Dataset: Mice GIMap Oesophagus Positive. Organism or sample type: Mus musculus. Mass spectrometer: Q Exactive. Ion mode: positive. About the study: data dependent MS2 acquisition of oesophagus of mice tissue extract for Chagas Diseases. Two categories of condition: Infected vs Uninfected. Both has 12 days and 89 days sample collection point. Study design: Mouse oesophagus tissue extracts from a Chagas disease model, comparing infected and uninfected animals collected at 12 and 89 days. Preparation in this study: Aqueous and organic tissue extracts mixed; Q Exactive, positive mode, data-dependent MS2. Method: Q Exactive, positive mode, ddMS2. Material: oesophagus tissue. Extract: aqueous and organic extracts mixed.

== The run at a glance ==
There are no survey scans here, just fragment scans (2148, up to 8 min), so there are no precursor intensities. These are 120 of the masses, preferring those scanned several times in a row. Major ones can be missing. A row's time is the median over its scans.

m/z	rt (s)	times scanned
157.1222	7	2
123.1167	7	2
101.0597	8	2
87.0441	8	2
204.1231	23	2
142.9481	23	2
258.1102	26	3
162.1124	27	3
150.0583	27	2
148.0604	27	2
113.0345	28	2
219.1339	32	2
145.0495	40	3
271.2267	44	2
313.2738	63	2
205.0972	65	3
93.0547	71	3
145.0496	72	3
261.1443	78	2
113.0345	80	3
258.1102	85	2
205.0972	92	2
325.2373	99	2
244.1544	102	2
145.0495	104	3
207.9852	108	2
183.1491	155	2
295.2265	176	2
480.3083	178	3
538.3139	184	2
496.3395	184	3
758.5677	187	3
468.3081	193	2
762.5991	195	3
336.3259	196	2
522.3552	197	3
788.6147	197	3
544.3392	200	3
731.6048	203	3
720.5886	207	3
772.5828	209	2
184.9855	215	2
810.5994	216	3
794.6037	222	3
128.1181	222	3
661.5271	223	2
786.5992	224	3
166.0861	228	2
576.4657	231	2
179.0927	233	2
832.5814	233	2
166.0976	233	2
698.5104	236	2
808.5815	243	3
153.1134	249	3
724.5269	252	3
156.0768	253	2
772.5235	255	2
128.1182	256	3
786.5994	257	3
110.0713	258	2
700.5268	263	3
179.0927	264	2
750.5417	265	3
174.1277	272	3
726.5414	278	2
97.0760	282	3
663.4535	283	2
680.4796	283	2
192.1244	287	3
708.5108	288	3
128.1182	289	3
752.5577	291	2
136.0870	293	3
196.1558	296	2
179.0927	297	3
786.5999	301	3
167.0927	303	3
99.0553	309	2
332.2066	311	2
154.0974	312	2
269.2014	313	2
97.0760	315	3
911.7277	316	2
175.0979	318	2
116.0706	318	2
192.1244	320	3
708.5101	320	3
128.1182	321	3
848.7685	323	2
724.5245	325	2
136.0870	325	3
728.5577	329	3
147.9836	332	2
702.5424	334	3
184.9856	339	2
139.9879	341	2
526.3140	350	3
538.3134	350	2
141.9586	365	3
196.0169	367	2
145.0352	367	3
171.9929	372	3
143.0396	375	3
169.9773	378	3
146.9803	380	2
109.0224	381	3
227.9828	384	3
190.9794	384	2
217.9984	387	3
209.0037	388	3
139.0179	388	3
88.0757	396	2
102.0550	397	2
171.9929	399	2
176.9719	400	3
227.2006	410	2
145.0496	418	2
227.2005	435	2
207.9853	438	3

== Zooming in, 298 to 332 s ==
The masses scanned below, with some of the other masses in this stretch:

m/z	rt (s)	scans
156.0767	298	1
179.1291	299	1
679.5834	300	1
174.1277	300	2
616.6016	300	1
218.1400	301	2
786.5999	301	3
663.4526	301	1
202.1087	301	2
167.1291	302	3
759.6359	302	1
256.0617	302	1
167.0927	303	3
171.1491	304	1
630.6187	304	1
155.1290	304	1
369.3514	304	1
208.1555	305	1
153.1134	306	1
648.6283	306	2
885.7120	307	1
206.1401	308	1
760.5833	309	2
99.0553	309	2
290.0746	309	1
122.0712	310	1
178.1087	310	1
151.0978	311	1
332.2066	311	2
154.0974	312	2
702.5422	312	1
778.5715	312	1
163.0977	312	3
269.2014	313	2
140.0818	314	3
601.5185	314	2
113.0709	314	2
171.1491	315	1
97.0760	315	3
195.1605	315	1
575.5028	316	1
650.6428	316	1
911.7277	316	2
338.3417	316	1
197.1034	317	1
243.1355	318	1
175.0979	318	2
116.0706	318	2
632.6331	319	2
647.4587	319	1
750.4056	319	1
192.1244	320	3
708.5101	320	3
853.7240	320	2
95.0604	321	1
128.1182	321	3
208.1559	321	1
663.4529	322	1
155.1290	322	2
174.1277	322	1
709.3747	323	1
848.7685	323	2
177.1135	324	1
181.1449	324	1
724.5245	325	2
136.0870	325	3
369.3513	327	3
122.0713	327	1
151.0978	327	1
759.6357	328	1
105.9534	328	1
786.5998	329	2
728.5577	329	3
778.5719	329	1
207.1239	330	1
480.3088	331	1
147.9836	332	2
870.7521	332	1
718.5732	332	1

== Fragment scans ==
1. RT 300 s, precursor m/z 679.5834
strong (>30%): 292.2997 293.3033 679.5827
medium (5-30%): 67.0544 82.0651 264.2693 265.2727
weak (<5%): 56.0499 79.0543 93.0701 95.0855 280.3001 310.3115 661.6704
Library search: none. No confident formula. Small ions: 95.0855 C7H11+, 93.0701 C7H9+, 82.0651 C5H8N+, 79.0543 C6H7+, 67.0544 C5H7+, 56.0499 C3H6N+.

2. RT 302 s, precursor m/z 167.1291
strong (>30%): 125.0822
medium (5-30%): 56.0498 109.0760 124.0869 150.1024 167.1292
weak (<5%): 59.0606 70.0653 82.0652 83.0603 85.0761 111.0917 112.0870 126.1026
Composition C8H15N4+; not identified further.
Assigned peaks: m/z 56.0498 C3H6N+ (loss of C5H9N3); m/z 59.0606 C2H7N2+ (loss of C6H8N2); m/z 109.0760 C6H9N2+ (loss of C2H6N2); m/z 124.0869 C6H10N3+ (loss of C2H5N); m/z 125.0822 C5H9N4+ (loss of C3H6); m/z 126.1026 C6H12N3+ (loss of C2H3N); m/z 150.1024 C8H12N3+ (loss of NH3); m/z 167.1292 C8H15N4+ (precursor)

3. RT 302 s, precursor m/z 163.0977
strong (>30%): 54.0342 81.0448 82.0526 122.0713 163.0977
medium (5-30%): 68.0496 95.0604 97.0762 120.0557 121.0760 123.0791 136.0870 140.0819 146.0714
Composition C8H11N4+; not identified further.
Assigned peaks: m/z 54.0342 C3H4N+ (loss of C5H7N3); m/z 68.0496 C4H6N+ (loss of C4H5N3); m/z 81.0448 C4H5N2+ (loss of C4H6N2); m/z 95.0604 C5H7N2+ (loss of C3H4N2); m/z 97.0762 C5H9N2+ (loss of C3H2N2); m/z 120.0557 C6H6N3+ (loss of C2H5N); m/z 121.0760 C7H9N2+ (loss of CH2N2); m/z 122.0713 C6H8N3+ (loss of C2H3N); m/z 123.0791 C6H9N3+•; m/z 136.0870 C7H10N3+ (loss of HCN); m/z 146.0714 C8H8N3+ (loss of NH3); m/z 163.0977 C8H11N4+ (precursor)

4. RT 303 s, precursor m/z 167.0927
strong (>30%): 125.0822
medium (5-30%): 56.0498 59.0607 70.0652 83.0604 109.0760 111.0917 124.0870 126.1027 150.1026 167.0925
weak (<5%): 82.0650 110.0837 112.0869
Composition C7H11N4O+; not identified further. Likely class: Organonitrogen compounds.
Assigned peaks: m/z 56.0498 C3H6N+ (loss of C4H5N3O); m/z 59.0607 C2H7N2+ (loss of C5H4N2O); m/z 70.0652 C4H8N+ (loss of C3H3N3O); m/z 82.0650 C5H8N+ (loss of C2H3N3O); m/z 83.0604 C4H7N2+ (loss of C3H4N2O); m/z 109.0760 C6H9N2+ (loss of CH2N2O); m/z 111.0917 C6H11N2+ (loss of CN2O); m/z 112.0869 C5H10N3+ (loss of C2HNO); m/z 124.0870 C6H10N3+ (loss of HNCO); m/z 125.0822 C5H9N4+ (loss of C2H2O); m/z 167.0925 C7H11N4O+ (precursor)

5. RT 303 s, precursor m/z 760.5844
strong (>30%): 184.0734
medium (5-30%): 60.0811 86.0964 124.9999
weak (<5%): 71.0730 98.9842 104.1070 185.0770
Lipid: PC 34:1 (C42H82NO8P, [M+H]+). Only the total of carbons and double bonds is known.
Assigned peaks: m/z 60.0811 C3H10N+; m/z 86.0964 C5H12N+; m/z 124.9999 C2H6O4P+; m/z 184.0734 C5H15NO4P+

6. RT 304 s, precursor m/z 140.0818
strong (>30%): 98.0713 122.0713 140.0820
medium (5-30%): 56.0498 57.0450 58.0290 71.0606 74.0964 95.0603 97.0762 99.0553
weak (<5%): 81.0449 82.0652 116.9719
Composition C6H10N3O+; not identified further.
Assigned peaks: m/z 56.0498 C3H6N+ (loss of C3H4N2O); m/z 57.0450 C2H5N2+ (loss of C4H5NO); m/z 58.0290 C2H4NO+ (loss of C4H6N2); m/z 71.0606 C3H7N2+ (loss of C3H3NO); m/z 81.0449 C4H5N2+ (loss of C2H5NO); m/z 82.0652 C5H8N+ (loss of CH2N2O); m/z 95.0603 C5H7N2+ (loss of CH3NO); m/z 97.0762 C5H9N2+ (loss of HNCO); m/z 98.0713 C4H8N3+ (loss of C2H2O); m/z 99.0553 C4H7N2O+ (loss of C2H3N); m/z 122.0713 C6H8N3+ (loss of H2O); m/z 140.0820 C6H10N3O+ (precursor)

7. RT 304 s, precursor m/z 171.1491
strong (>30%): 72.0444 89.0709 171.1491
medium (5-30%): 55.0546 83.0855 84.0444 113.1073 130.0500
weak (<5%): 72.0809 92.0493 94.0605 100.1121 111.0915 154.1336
Likely formula C9H18N2O ([M+H]+, ion C9H19N2O+).
Structure candidates for C9H18N2O [M+H]+, most likely first: 28% 3-Cyclohexyl-1,1-dimethylurea, CN(C)C(=O)NC1CCCCC1; 72% other
Assigned peaks: m/z 55.0546 C4H7+ (loss of C5H12N2O); m/z 72.0444 C3H6NO+ (loss of C6H13N); m/z 83.0855 C6H11+ (loss of C3H8N2O); m/z 84.0444 C4H6NO+ (loss of C5H13N); m/z 89.0709 C3H9N2O+ (loss of C6H10); m/z 100.1121 C6H14N+ (loss of C3H5NO); m/z 113.1073 C6H13N2+ (loss of C3H6O); m/z 171.1491 C9H19N2O+ (precursor)

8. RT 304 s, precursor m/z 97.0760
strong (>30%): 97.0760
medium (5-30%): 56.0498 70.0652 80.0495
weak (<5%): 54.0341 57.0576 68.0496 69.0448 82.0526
Composition C5H9N2+; not identified further.
Assigned peaks: m/z 54.0341 C3H4N+ (loss of C2H5N); m/z 56.0498 C3H6N+ (loss of C2H3N); m/z 68.0496 C4H6N+ (loss of CH3N); m/z 70.0652 C4H8N+ (loss of HCN); m/z 80.0495 C5H6N+ (loss of NH3); m/z 97.0760 C5H9N2+ (precursor)

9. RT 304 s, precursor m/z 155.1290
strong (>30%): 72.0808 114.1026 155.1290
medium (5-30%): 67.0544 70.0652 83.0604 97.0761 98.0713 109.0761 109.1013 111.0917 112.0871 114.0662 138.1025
Composition C7H15N4+; not identified further.
Assigned peaks: m/z 67.0544 C5H7+ (loss of C2H8N4); m/z 70.0652 C4H8N+ (loss of C3H7N3); m/z 72.0808 C4H10N+ (loss of C3H5N3); m/z 83.0604 C4H7N2+ (loss of C3H8N2); m/z 97.0761 C5H9N2+ (loss of C2H6N2); m/z 98.0713 C4H8N3+ (loss of C3H7N); m/z 109.0761 C6H9N2+ (loss of CH6N2); m/z 111.0917 C6H11N2+ (loss of CH4N2); m/z 112.0871 C5H10N3+ (loss of C2H5N); m/z 114.1026 C5H12N3+ (loss of C2H3N); m/z 138.1025 C7H12N3+ (loss of NH3); m/z 155.1290 C7H15N4+ (precursor)

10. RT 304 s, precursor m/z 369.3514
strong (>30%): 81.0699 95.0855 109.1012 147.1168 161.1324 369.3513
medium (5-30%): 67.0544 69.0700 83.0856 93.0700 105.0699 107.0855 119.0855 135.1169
Composition C27H45+; not identified further.
Assigned peaks: m/z 67.0544 C5H7+; m/z 69.0700 C5H9+; m/z 81.0699 C6H9+; m/z 83.0856 C6H11+; m/z 93.0700 C7H9+; m/z 95.0855 C7H11+; m/z 105.0699 C8H9+; m/z 107.0855 C8H11+; m/z 109.1012 C8H13+; m/z 119.0855 C9H11+; m/z 135.1169 C10H15+; m/z 147.1168 C11H15+; m/z 161.1324 C12H17+; m/z 369.3513 C27H45+ (precursor)

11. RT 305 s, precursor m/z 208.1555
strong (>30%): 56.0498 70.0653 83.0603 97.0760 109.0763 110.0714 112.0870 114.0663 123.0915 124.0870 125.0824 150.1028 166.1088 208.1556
Composition C10H18N5+; not identified further.
Assigned peaks: m/z 56.0498 C3H6N+ (loss of C7H12N4); m/z 70.0653 C4H8N+ (loss of C6H10N4); m/z 83.0603 C4H7N2+ (loss of C6H11N3); m/z 97.0760 C5H9N2+ (loss of C5H9N3); m/z 109.0763 C6H9N2+ (loss of C4H9N3); m/z 110.0714 C5H8N3+ (loss of C5H10N2); m/z 112.0870 C5H10N3+ (loss of C5H8N2); m/z 123.0915 C7H11N2+ (loss of C3H7N3); m/z 124.0870 C6H10N3+ (loss of C4H8N2); m/z 125.0824 C5H9N4+ (loss of C5H9N); m/z 150.1028 C8H12N3+ (loss of C2H6N2); m/z 166.1088 C7H12N5+ (loss of C3H6); m/z 208.1556 C10H18N5+ (precursor)

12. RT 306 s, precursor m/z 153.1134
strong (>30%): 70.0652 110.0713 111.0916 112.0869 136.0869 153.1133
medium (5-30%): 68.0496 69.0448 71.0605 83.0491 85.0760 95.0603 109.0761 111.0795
Composition C7H13N4+; not identified further.
Assigned peaks: m/z 68.0496 C4H6N+ (loss of C3H7N3); m/z 69.0448 C3H5N2+ (loss of C4H8N2); m/z 70.0652 C4H8N+ (loss of C3H5N3); m/z 71.0605 C3H7N2+ (loss of C4H6N2); m/z 85.0760 C4H9N2+ (loss of C3H4N2); m/z 95.0603 C5H7N2+ (loss of C2H6N2); m/z 109.0761 C6H9N2+ (loss of CH4N2); m/z 110.0713 C5H8N3+ (loss of C2H5N); m/z 111.0916 C6H11N2+ (loss of CH2N2); m/z 112.0869 C5H10N3+ (loss of C2H3N); m/z 136.0869 C7H10N3+ (loss of NH3); m/z 153.1133 C7H13N4+ (precursor)

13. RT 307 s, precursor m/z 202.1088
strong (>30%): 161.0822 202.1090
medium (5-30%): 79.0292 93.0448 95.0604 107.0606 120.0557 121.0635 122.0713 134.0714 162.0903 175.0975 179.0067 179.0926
Composition C10H12N5+; not identified further.
Assigned peaks: m/z 79.0292 C4H3N2+ (loss of C6H9N3); m/z 93.0448 C5H5N2+ (loss of C5H7N3); m/z 95.0604 C5H7N2+ (loss of C5H5N3); m/z 107.0606 C6H7N2+ (loss of C4H5N3); m/z 120.0557 C6H6N3+ (loss of C4H6N2); m/z 121.0635 C6H7N3+•; m/z 122.0713 C6H8N3+ (loss of C4H4N2); m/z 134.0714 C7H8N3+ (loss of C3H4N2); m/z 161.0822 C8H9N4+ (loss of C2H3N); m/z 162.0903 C8H10N4+•; m/z 175.0975 C9H11N4+ (loss of HCN); m/z 202.1090 C10H12N5+ (precursor)

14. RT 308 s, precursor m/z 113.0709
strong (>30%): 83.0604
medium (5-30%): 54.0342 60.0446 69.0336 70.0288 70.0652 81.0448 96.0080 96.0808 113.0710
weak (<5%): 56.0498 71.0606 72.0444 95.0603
Composition C5H9N2O+; not identified further.
Assigned peaks: m/z 54.0342 C3H4N+ (loss of C2H5NO); m/z 60.0446 C2H6NO+ (loss of C3H3N); m/z 69.0336 C4H5O+ (loss of CH4N2); m/z 70.0288 C3H4NO+ (loss of C2H5N); m/z 70.0652 C4H8N+ (loss of HNCO); m/z 81.0448 C4H5N2+ (loss of CH4O); m/z 83.0604 C4H7N2+ (loss of CH2O); m/z 113.0710 C5H9N2O+ (precursor)

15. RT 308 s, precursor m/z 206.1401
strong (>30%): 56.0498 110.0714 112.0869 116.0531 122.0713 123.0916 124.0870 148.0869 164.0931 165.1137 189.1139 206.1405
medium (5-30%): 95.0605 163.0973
Best ion formula, uncertain: C10H16N5+.
Assigned peaks: m/z 56.0498 C3H6N+ (loss of C7H10N4); m/z 95.0605 C5H7N2+ (loss of C5H9N3); m/z 110.0714 C5H8N3+ (loss of C5H8N2); m/z 112.0869 C5H10N3+ (loss of C5H6N2); m/z 122.0713 C6H8N3+ (loss of C4H8N2); m/z 123.0916 C7H11N2+ (loss of C3H5N3); m/z 124.0870 C6H10N3+ (loss of C4H6N2); m/z 148.0869 C8H10N3+ (loss of C2H6N2); m/z 163.0973 C8H11N4+ (loss of C2H5N); m/z 164.0931 C7H10N5+ (loss of C3H6); m/z 165.1137 C8H13N4+ (loss of C2H3N); m/z 189.1139 C10H13N4+ (loss of NH3); m/z 206.1405 C10H16N5+ (precursor)

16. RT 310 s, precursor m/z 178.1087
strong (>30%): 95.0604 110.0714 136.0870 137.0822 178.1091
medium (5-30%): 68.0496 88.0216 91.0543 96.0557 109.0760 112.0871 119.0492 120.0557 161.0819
Composition C8H12N5+; not identified further.
Assigned peaks: m/z 68.0496 C4H6N+ (loss of C4H6N4); m/z 95.0604 C5H7N2+ (loss of C3H5N3); m/z 96.0557 C4H6N3+ (loss of C4H6N2); m/z 109.0760 C6H9N2+ (loss of C2H3N3); m/z 110.0714 C5H8N3+ (loss of C3H4N2); m/z 112.0871 C5H10N3+ (loss of C3H2N2); m/z 120.0557 C6H6N3+ (loss of C2H6N2); m/z 136.0870 C7H10N3+ (loss of CH2N2); m/z 137.0822 C6H9N4+ (loss of C2H3N); m/z 161.0819 C8H9N4+ (loss of NH3); m/z 178.1091 C8H12N5+ (precursor)

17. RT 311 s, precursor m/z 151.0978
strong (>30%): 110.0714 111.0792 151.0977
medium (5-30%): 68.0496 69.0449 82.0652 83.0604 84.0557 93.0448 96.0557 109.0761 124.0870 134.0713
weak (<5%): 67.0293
Composition C7H11N4+; not identified further.
Assigned peaks: m/z 67.0293 C3H3N2+ (loss of C4H8N2); m/z 68.0496 C4H6N+ (loss of C3H5N3); m/z 69.0449 C3H5N2+ (loss of C4H6N2); m/z 82.0652 C5H8N+ (loss of C2H3N3); m/z 83.0604 C4H7N2+ (loss of C3H4N2); m/z 84.0557 C3H6N3+ (loss of C4H5N); m/z 93.0448 C5H5N2+ (loss of C2H6N2); m/z 96.0557 C4H6N3+ (loss of C3H5N); m/z 109.0761 C6H9N2+ (loss of CH2N2); m/z 110.0714 C5H8N3+ (loss of C2H3N); m/z 124.0870 C6H10N3+ (loss of HCN); m/z 134.0713 C7H8N3+ (loss of NH3); m/z 151.0977 C7H11N4+ (precursor)

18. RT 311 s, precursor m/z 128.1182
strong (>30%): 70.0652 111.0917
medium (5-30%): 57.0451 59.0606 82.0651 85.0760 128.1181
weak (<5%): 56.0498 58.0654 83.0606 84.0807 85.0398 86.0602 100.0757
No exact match. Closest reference: 1-Methylhistamine, Cn1cnc(CCN)c1 ([M+H]+ 126.1026), shifted by +2.0157 (+H2). Likely C6H13N3, observed as [M+H]+. The link is tentative.
Assigned peaks: m/z 56.0498 C3H6N+ (loss of C3H8N2); m/z 58.0654 C3H8N+ (loss of C3H6N2); m/z 70.0652 C4H8N+ (loss of C2H6N2); m/z 82.0651 C5H8N+ (loss of CH6N2); m/z 83.0606 C4H7N2+ (loss of C2H7N); m/z 84.0807 C5H10N+ (loss of CH4N2); m/z 111.0917 C6H11N2+ (loss of NH3); m/z 128.1181 C6H14N3+ (precursor)

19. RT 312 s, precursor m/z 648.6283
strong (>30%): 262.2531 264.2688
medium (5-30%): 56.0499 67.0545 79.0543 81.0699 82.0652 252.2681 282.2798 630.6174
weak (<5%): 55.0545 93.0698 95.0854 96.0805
[M+H]+ of Cer 42:2;O2, C42H81NO3 (rule-based lipid annotation).
Assigned peaks: m/z 55.0545 C4H7+; m/z 56.0499 C3H6N+; m/z 67.0545 C5H7+; m/z 79.0543 C6H7+; m/z 81.0699 C6H9+; m/z 82.0652 C5H8N+; m/z 93.0698 C7H9+; m/z 95.0854 C7H11+; m/z 96.0805 C6H10N+; m/z 252.2681 C17H34N+; m/z 262.2531 C18H32N+; m/z 264.2688 C18H34N+; m/z 282.2798 C18H36NO+; m/z 630.6174 C42H80NO2+ (loss of H2O)

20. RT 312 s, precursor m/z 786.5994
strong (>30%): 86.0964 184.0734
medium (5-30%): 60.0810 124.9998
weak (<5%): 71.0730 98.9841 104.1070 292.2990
PC 36:2, C44H84NO8P, [M+H]+; phosphatidylcholine by its class-specific fragments.
Assigned peaks: m/z 60.0810 C3H10N+; m/z 86.0964 C5H12N+; m/z 124.9998 C2H6O4P+; m/z 184.0734 C5H15NO4P+

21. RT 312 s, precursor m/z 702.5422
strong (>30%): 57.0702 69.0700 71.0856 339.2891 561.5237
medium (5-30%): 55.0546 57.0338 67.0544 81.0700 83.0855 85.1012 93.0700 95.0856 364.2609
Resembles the [M+H]+ spectrum of PE 34:1 (m/z 718.5381); the precursor differs by -O. That gives C39H76NO7P ([M+H]+). The scaffold is a hypothesis.
Assigned peaks: m/z 55.0546 C4H7+; m/z 57.0702 C4H9+; m/z 67.0544 C5H7+; m/z 69.0700 C5H9+; m/z 71.0856 C5H11+; m/z 81.0700 C6H9+; m/z 83.0855 C6H11+; m/z 85.1012 C6H13+; m/z 93.0700 C7H9+; m/z 95.0856 C7H11+; m/z 339.2891 C21H39O3+; m/z 561.5237 C37H69O3+ (loss of C2H8NO4P)

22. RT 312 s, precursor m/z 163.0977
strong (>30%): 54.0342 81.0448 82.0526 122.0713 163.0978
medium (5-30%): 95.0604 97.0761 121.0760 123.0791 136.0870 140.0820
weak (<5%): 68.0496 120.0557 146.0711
Composition C8H11N4+; not identified further.
Assigned peaks: m/z 54.0342 C3H4N+ (loss of C5H7N3); m/z 68.0496 C4H6N+ (loss of C4H5N3); m/z 81.0448 C4H5N2+ (loss of C4H6N2); m/z 95.0604 C5H7N2+ (loss of C3H4N2); m/z 97.0761 C5H9N2+ (loss of C3H2N2); m/z 120.0557 C6H6N3+ (loss of C2H5N); m/z 121.0760 C7H9N2+ (loss of CH2N2); m/z 122.0713 C6H8N3+ (loss of C2H3N); m/z 123.0791 C6H9N3+•; m/z 136.0870 C7H10N3+ (loss of HCN); m/z 146.0711 C8H8N3+ (loss of NH3); m/z 163.0978 C8H11N4+ (precursor)

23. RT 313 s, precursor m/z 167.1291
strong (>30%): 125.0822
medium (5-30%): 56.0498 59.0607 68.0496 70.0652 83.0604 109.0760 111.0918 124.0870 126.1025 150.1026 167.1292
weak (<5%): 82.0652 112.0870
Composition C8H15N4+; not identified further.
Assigned peaks: m/z 56.0498 C3H6N+ (loss of C5H9N3); m/z 59.0607 C2H7N2+ (loss of C6H8N2); m/z 68.0496 C4H6N+ (loss of C4H9N3); m/z 70.0652 C4H8N+ (loss of C4H7N3); m/z 82.0652 C5H8N+ (loss of C3H7N3); m/z 83.0604 C4H7N2+ (loss of C4H8N2); m/z 109.0760 C6H9N2+ (loss of C2H6N2); m/z 111.0918 C6H11N2+ (loss of C2H4N2); m/z 112.0870 C5H10N3+ (loss of C3H5N); m/z 124.0870 C6H10N3+ (loss of C2H5N); m/z 125.0822 C5H9N4+ (loss of C3H6); m/z 126.1025 C6H12N3+ (loss of C2H3N); m/z 150.1026 C8H12N3+ (loss of NH3); m/z 167.1292 C8H15N4+ (precursor)

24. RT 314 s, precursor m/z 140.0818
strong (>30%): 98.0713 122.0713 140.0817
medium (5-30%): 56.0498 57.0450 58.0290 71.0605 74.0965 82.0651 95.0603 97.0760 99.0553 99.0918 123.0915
Likely formula C6H9N3O ([M+H]+, ion C6H10N3O+).
Assigned peaks: m/z 56.0498 C3H6N+ (loss of C3H4N2O); m/z 57.0450 C2H5N2+ (loss of C4H5NO); m/z 58.0290 C2H4NO+ (loss of C4H6N2); m/z 71.0605 C3H7N2+ (loss of C3H3NO); m/z 82.0651 C5H8N+ (loss of CH2N2O); m/z 95.0603 C5H7N2+ (loss of CH3NO); m/z 97.0760 C5H9N2+ (loss of HNCO); m/z 98.0713 C4H8N3+ (loss of C2H2O); m/z 99.0553 C4H7N2O+ (loss of C2H3N); m/z 122.0713 C6H8N3+ (loss of H2O); m/z 140.0817 C6H10N3O+ (precursor)

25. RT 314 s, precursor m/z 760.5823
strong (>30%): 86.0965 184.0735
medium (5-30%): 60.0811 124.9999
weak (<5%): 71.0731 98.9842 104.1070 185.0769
PC 34:1, C42H82NO8P, [M+H]+; phosphatidylcholine by its class-specific fragments. Sum composition; the individual chains are not resolved.
Assigned peaks: m/z 60.0811 C3H10N+; m/z 86.0965 C5H12N+; m/z 124.9999 C2H6O4P+; m/z 184.0735 C5H15NO4P+

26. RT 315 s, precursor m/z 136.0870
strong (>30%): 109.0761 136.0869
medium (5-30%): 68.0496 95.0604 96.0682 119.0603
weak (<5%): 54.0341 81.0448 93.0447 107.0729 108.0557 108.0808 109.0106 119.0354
Composition C7H10N3+; not identified further.
Assigned peaks: m/z 54.0341 C3H4N+ (loss of C4H6N2); m/z 68.0496 C4H6N+ (loss of C3H4N2); m/z 81.0448 C4H5N2+ (loss of C3H5N); m/z 93.0447 C5H5N2+ (loss of C2H5N); m/z 95.0604 C5H7N2+ (loss of C2H3N); m/z 108.0557 C5H6N3+ (loss of C2H4); m/z 109.0761 C6H9N2+ (loss of HCN); m/z 119.0603 C7H7N2+ (loss of NH3); m/z 136.0869 C7H10N3+ (precursor)

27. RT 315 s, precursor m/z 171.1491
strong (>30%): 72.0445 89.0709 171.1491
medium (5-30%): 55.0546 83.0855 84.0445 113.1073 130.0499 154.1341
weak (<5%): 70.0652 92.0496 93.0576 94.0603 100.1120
Likely formula C9H18N2O ([M+H]+, ion C9H19N2O+).
Structure candidates for C9H18N2O [M+H]+, most likely first: 27% 3-Cyclohexyl-1,1-dimethylurea, CN(C)C(=O)NC1CCCCC1; 73% other
Assigned peaks: m/z 55.0546 C4H7+ (loss of C5H12N2O); m/z 72.0445 C3H6NO+ (loss of C6H13N); m/z 83.0855 C6H11+ (loss of C3H8N2O); m/z 84.0445 C4H6NO+ (loss of C5H13N); m/z 89.0709 C3H9N2O+ (loss of C6H10); m/z 100.1120 C6H14N+ (loss of C3H5NO); m/z 113.1073 C6H13N2+ (loss of C3H6O); m/z 171.1491 C9H19N2O+ (precursor)

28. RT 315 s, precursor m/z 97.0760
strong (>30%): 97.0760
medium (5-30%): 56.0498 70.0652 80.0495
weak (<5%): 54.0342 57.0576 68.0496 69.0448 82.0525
Composition C5H9N2+; not identified further.
Assigned peaks: m/z 54.0342 C3H4N+ (loss of C2H5N); m/z 56.0498 C3H6N+ (loss of C2H3N); m/z 68.0496 C4H6N+ (loss of CH3N); m/z 69.0448 C3H5N2+ (loss of C2H4); m/z 70.0652 C4H8N+ (loss of HCN); m/z 80.0495 C5H6N+ (loss of NH3); m/z 97.0760 C5H9N2+ (precursor)

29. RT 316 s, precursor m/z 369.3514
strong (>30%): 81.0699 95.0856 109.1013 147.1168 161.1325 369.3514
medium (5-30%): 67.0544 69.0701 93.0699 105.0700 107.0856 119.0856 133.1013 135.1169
Composition C27H45+; not identified further.
Assigned peaks: m/z 67.0544 C5H7+; m/z 69.0701 C5H9+; m/z 81.0699 C6H9+; m/z 93.0699 C7H9+; m/z 95.0856 C7H11+; m/z 105.0700 C8H9+; m/z 107.0856 C8H11+; m/z 109.1013 C8H13+; m/z 119.0856 C9H11+; m/z 133.1013 C10H13+; m/z 135.1169 C10H15+; m/z 147.1168 C11H15+; m/z 161.1325 C12H17+; m/z 369.3514 C27H45+ (precursor)

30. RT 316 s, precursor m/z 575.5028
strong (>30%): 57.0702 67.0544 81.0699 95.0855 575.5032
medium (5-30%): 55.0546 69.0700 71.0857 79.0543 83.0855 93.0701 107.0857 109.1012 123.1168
Composition C37H67O4+; not identified further.
Assigned peaks: m/z 55.0546 C4H7+; m/z 57.0702 C4H9+; m/z 67.0544 C5H7+; m/z 69.0700 C5H9+; m/z 71.0857 C5H11+; m/z 79.0543 C6H7+; m/z 81.0699 C6H9+; m/z 83.0855 C6H11+; m/z 93.0701 C7H9+; m/z 95.0855 C7H11+; m/z 107.0857 C8H11+; m/z 109.1012 C8H13+; m/z 123.1168 C9H15+; m/z 575.5032 C37H67O4+ (precursor)

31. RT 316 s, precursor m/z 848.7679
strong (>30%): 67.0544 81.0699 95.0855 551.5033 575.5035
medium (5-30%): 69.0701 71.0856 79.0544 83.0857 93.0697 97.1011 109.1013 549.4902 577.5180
[M+NH4]+ of TG 50:2, C53H98O6 (rule-based lipid annotation).
Assigned peaks: m/z 67.0544 C5H7+; m/z 69.0701 C5H9+; m/z 71.0856 C5H11+; m/z 79.0544 C6H7+; m/z 81.0699 C6H9+; m/z 83.0857 C6H11+; m/z 93.0697 C7H9+; m/z 95.0855 C7H11+; m/z 97.1011 C7H13+; m/z 109.1013 C8H13+; m/z 551.5033 C35H67O4+; m/z 575.5035 C37H67O4+; m/z 577.5180 C37H69O4+

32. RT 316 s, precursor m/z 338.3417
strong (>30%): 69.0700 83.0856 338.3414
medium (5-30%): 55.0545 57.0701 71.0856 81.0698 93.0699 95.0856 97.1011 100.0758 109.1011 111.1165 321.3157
FA 22:1 amide, C22H43NO, [M+H]+ (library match). Double-bond position and branching are not determined.
Assigned peaks: m/z 55.0545 C4H7+; m/z 57.0701 C4H9+; m/z 69.0700 C5H9+; m/z 71.0856 C5H11+; m/z 81.0698 C6H9+; m/z 83.0856 C6H11+; m/z 93.0699 C7H9+; m/z 95.0856 C7H11+; m/z 97.1011 C7H13+; m/z 100.0758 C5H10NO+; m/z 109.1011 C8H13+; m/z 111.1165 C8H15+; m/z 321.3157 C22H41O+ (loss of NH3); m/z 338.3414 C22H44NO+ (precursor)

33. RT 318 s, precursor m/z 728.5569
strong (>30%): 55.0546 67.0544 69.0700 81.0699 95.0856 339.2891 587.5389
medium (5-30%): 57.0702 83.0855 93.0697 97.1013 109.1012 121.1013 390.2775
Level 3: related to PE 36:2, with -O (-15.9949 Da). That gives C41H78NO7P ([M+H]+). The scaffold is a hypothesis.
Assigned peaks: m/z 55.0546 C4H7+; m/z 57.0702 C4H9+; m/z 67.0544 C5H7+; m/z 69.0700 C5H9+; m/z 81.0699 C6H9+; m/z 83.0855 C6H11+; m/z 93.0697 C7H9+; m/z 95.0856 C7H11+; m/z 97.1013 C7H13+; m/z 109.1012 C8H13+; m/z 121.1013 C9H13+; m/z 339.2891 C21H39O3+; m/z 587.5389 C39H71O3+ (loss of C2H8NO4P)

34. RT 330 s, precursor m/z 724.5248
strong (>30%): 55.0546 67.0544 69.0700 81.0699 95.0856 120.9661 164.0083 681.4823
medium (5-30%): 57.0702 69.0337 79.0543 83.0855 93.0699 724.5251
Best ion formula, uncertain: C39H76NNaO7P+.
Assigned peaks: m/z 55.0546 C4H7+; m/z 57.0702 C4H9+; m/z 67.0544 C5H7+; m/z 69.0337 C4H5O+; m/z 69.0700 C5H9+; m/z 79.0543 C6H7+; m/z 81.0699 C6H9+; m/z 83.0855 C6H11+; m/z 93.0699 C7H9+; m/z 95.0856 C7H11+; m/z 164.0083 C2H8NNaO4P+; m/z 681.4823 C37H71NaO7P+ (loss of C2H5N); m/z 724.5251 C39H76NNaO7P+ (precursor)

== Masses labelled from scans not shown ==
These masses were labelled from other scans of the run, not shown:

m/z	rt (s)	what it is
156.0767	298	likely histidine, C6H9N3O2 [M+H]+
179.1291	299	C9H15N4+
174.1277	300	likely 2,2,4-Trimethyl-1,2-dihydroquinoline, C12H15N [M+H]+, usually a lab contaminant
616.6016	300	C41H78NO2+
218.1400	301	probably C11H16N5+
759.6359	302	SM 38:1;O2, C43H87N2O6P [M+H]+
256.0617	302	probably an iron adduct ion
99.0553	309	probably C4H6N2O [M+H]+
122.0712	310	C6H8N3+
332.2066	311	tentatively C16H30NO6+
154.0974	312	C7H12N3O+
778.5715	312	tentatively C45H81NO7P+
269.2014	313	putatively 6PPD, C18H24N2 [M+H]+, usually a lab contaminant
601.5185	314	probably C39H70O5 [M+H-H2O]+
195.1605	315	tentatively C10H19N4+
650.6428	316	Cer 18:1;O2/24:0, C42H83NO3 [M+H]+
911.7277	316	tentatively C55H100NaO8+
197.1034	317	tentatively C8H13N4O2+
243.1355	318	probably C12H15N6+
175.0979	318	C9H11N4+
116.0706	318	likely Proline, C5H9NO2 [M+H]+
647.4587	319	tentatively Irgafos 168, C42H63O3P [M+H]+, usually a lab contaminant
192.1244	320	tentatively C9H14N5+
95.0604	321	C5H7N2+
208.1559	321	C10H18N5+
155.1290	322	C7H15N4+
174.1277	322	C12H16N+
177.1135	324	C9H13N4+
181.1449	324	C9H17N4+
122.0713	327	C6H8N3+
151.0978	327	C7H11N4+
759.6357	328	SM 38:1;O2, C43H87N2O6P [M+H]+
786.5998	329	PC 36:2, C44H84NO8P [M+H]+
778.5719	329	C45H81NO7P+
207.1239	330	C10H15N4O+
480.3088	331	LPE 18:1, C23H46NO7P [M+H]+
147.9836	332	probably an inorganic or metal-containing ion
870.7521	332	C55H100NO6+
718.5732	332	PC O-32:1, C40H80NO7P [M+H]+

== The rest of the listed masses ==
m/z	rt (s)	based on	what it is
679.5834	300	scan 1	unassigned
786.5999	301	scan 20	PC 36:2, C44H84NO8P [M+H]+
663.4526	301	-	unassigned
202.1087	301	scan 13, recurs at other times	C10H12N5+ (perhaps background, or a peak's tail)
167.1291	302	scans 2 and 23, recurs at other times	C8H15N4+ (perhaps background, or a peak's tail)
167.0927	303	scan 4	C7H11N4O+
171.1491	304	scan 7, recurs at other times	probably C9H18N2O [M+H]+ (perhaps background, or a peak's tail)
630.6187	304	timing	probably [M+H-H2O]+ of the molecule that gives 648.6283 (Cer 42:2;O2)
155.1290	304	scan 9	C7H15N4+
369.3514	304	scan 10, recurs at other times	C27H45+ (perhaps background, or a peak's tail)
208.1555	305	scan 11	C10H18N5+
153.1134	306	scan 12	C7H13N4+
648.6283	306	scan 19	Cer 42:2;O2, C42H81NO3 [M+H]+
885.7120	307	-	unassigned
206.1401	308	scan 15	tentatively C10H16N5+
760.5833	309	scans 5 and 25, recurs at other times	PC 34:1, C42H82NO8P [M+H]+ (perhaps background, or a peak's tail)
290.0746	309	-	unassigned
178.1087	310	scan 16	C8H12N5+
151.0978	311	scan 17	C7H11N4+
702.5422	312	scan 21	probably C39H76NO7P [M+H]+
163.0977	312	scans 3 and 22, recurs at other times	C8H11N4+ (perhaps background, or a peak's tail)
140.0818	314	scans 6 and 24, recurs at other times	probably C6H9N3O [M+H]+ (perhaps background, or a peak's tail)
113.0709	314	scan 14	C5H9N2O+
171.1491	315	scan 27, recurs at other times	probably C9H18N2O [M+H]+ (perhaps background, or a peak's tail)
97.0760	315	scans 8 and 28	C5H9N2+
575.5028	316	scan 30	C37H67O4+
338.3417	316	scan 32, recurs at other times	putatively FA 22:1 amide, C22H43NO [M+H]+, usually a lab contaminant (perhaps background, or a peak's tail)
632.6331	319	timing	probably [M+H-H2O]+ of the molecule that gives 650.6428 (Cer 18:1;O2/24:0)
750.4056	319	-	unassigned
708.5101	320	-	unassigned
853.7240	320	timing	probably [M+Na]+ of the molecule that gives 848.7685 (TG 50:2)
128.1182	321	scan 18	probably C6H13N3 [M+H]+
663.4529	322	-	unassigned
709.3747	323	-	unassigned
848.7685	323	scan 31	TG 50:2, C53H98O6 [M+NH4]+
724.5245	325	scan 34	tentatively C39H76NNaO7P+
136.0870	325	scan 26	C7H10N3+
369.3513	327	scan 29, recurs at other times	C27H45+ (perhaps background, or a peak's tail)
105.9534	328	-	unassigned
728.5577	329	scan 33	probably C41H78NO7P [M+H]+

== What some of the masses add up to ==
- At 306 s, 2 masses probably come from one molecule, Cer 42:2;O2 (C42H81NO3): 648.6283 [M+H]+ and 630.6187 [M+H-H2O]+.
- At 316 s, 2 masses probably come from one molecule, Cer 18:1;O2/24:0 (C42H83NO3): 650.6428 [M+H]+ and 632.6331 [M+H-H2O]+.
- At 323 s, 2 masses probably come from one molecule, TG 50:2 (C53H98O6): 848.7685 [M+NH4]+ and 853.7240 [M+Na]+.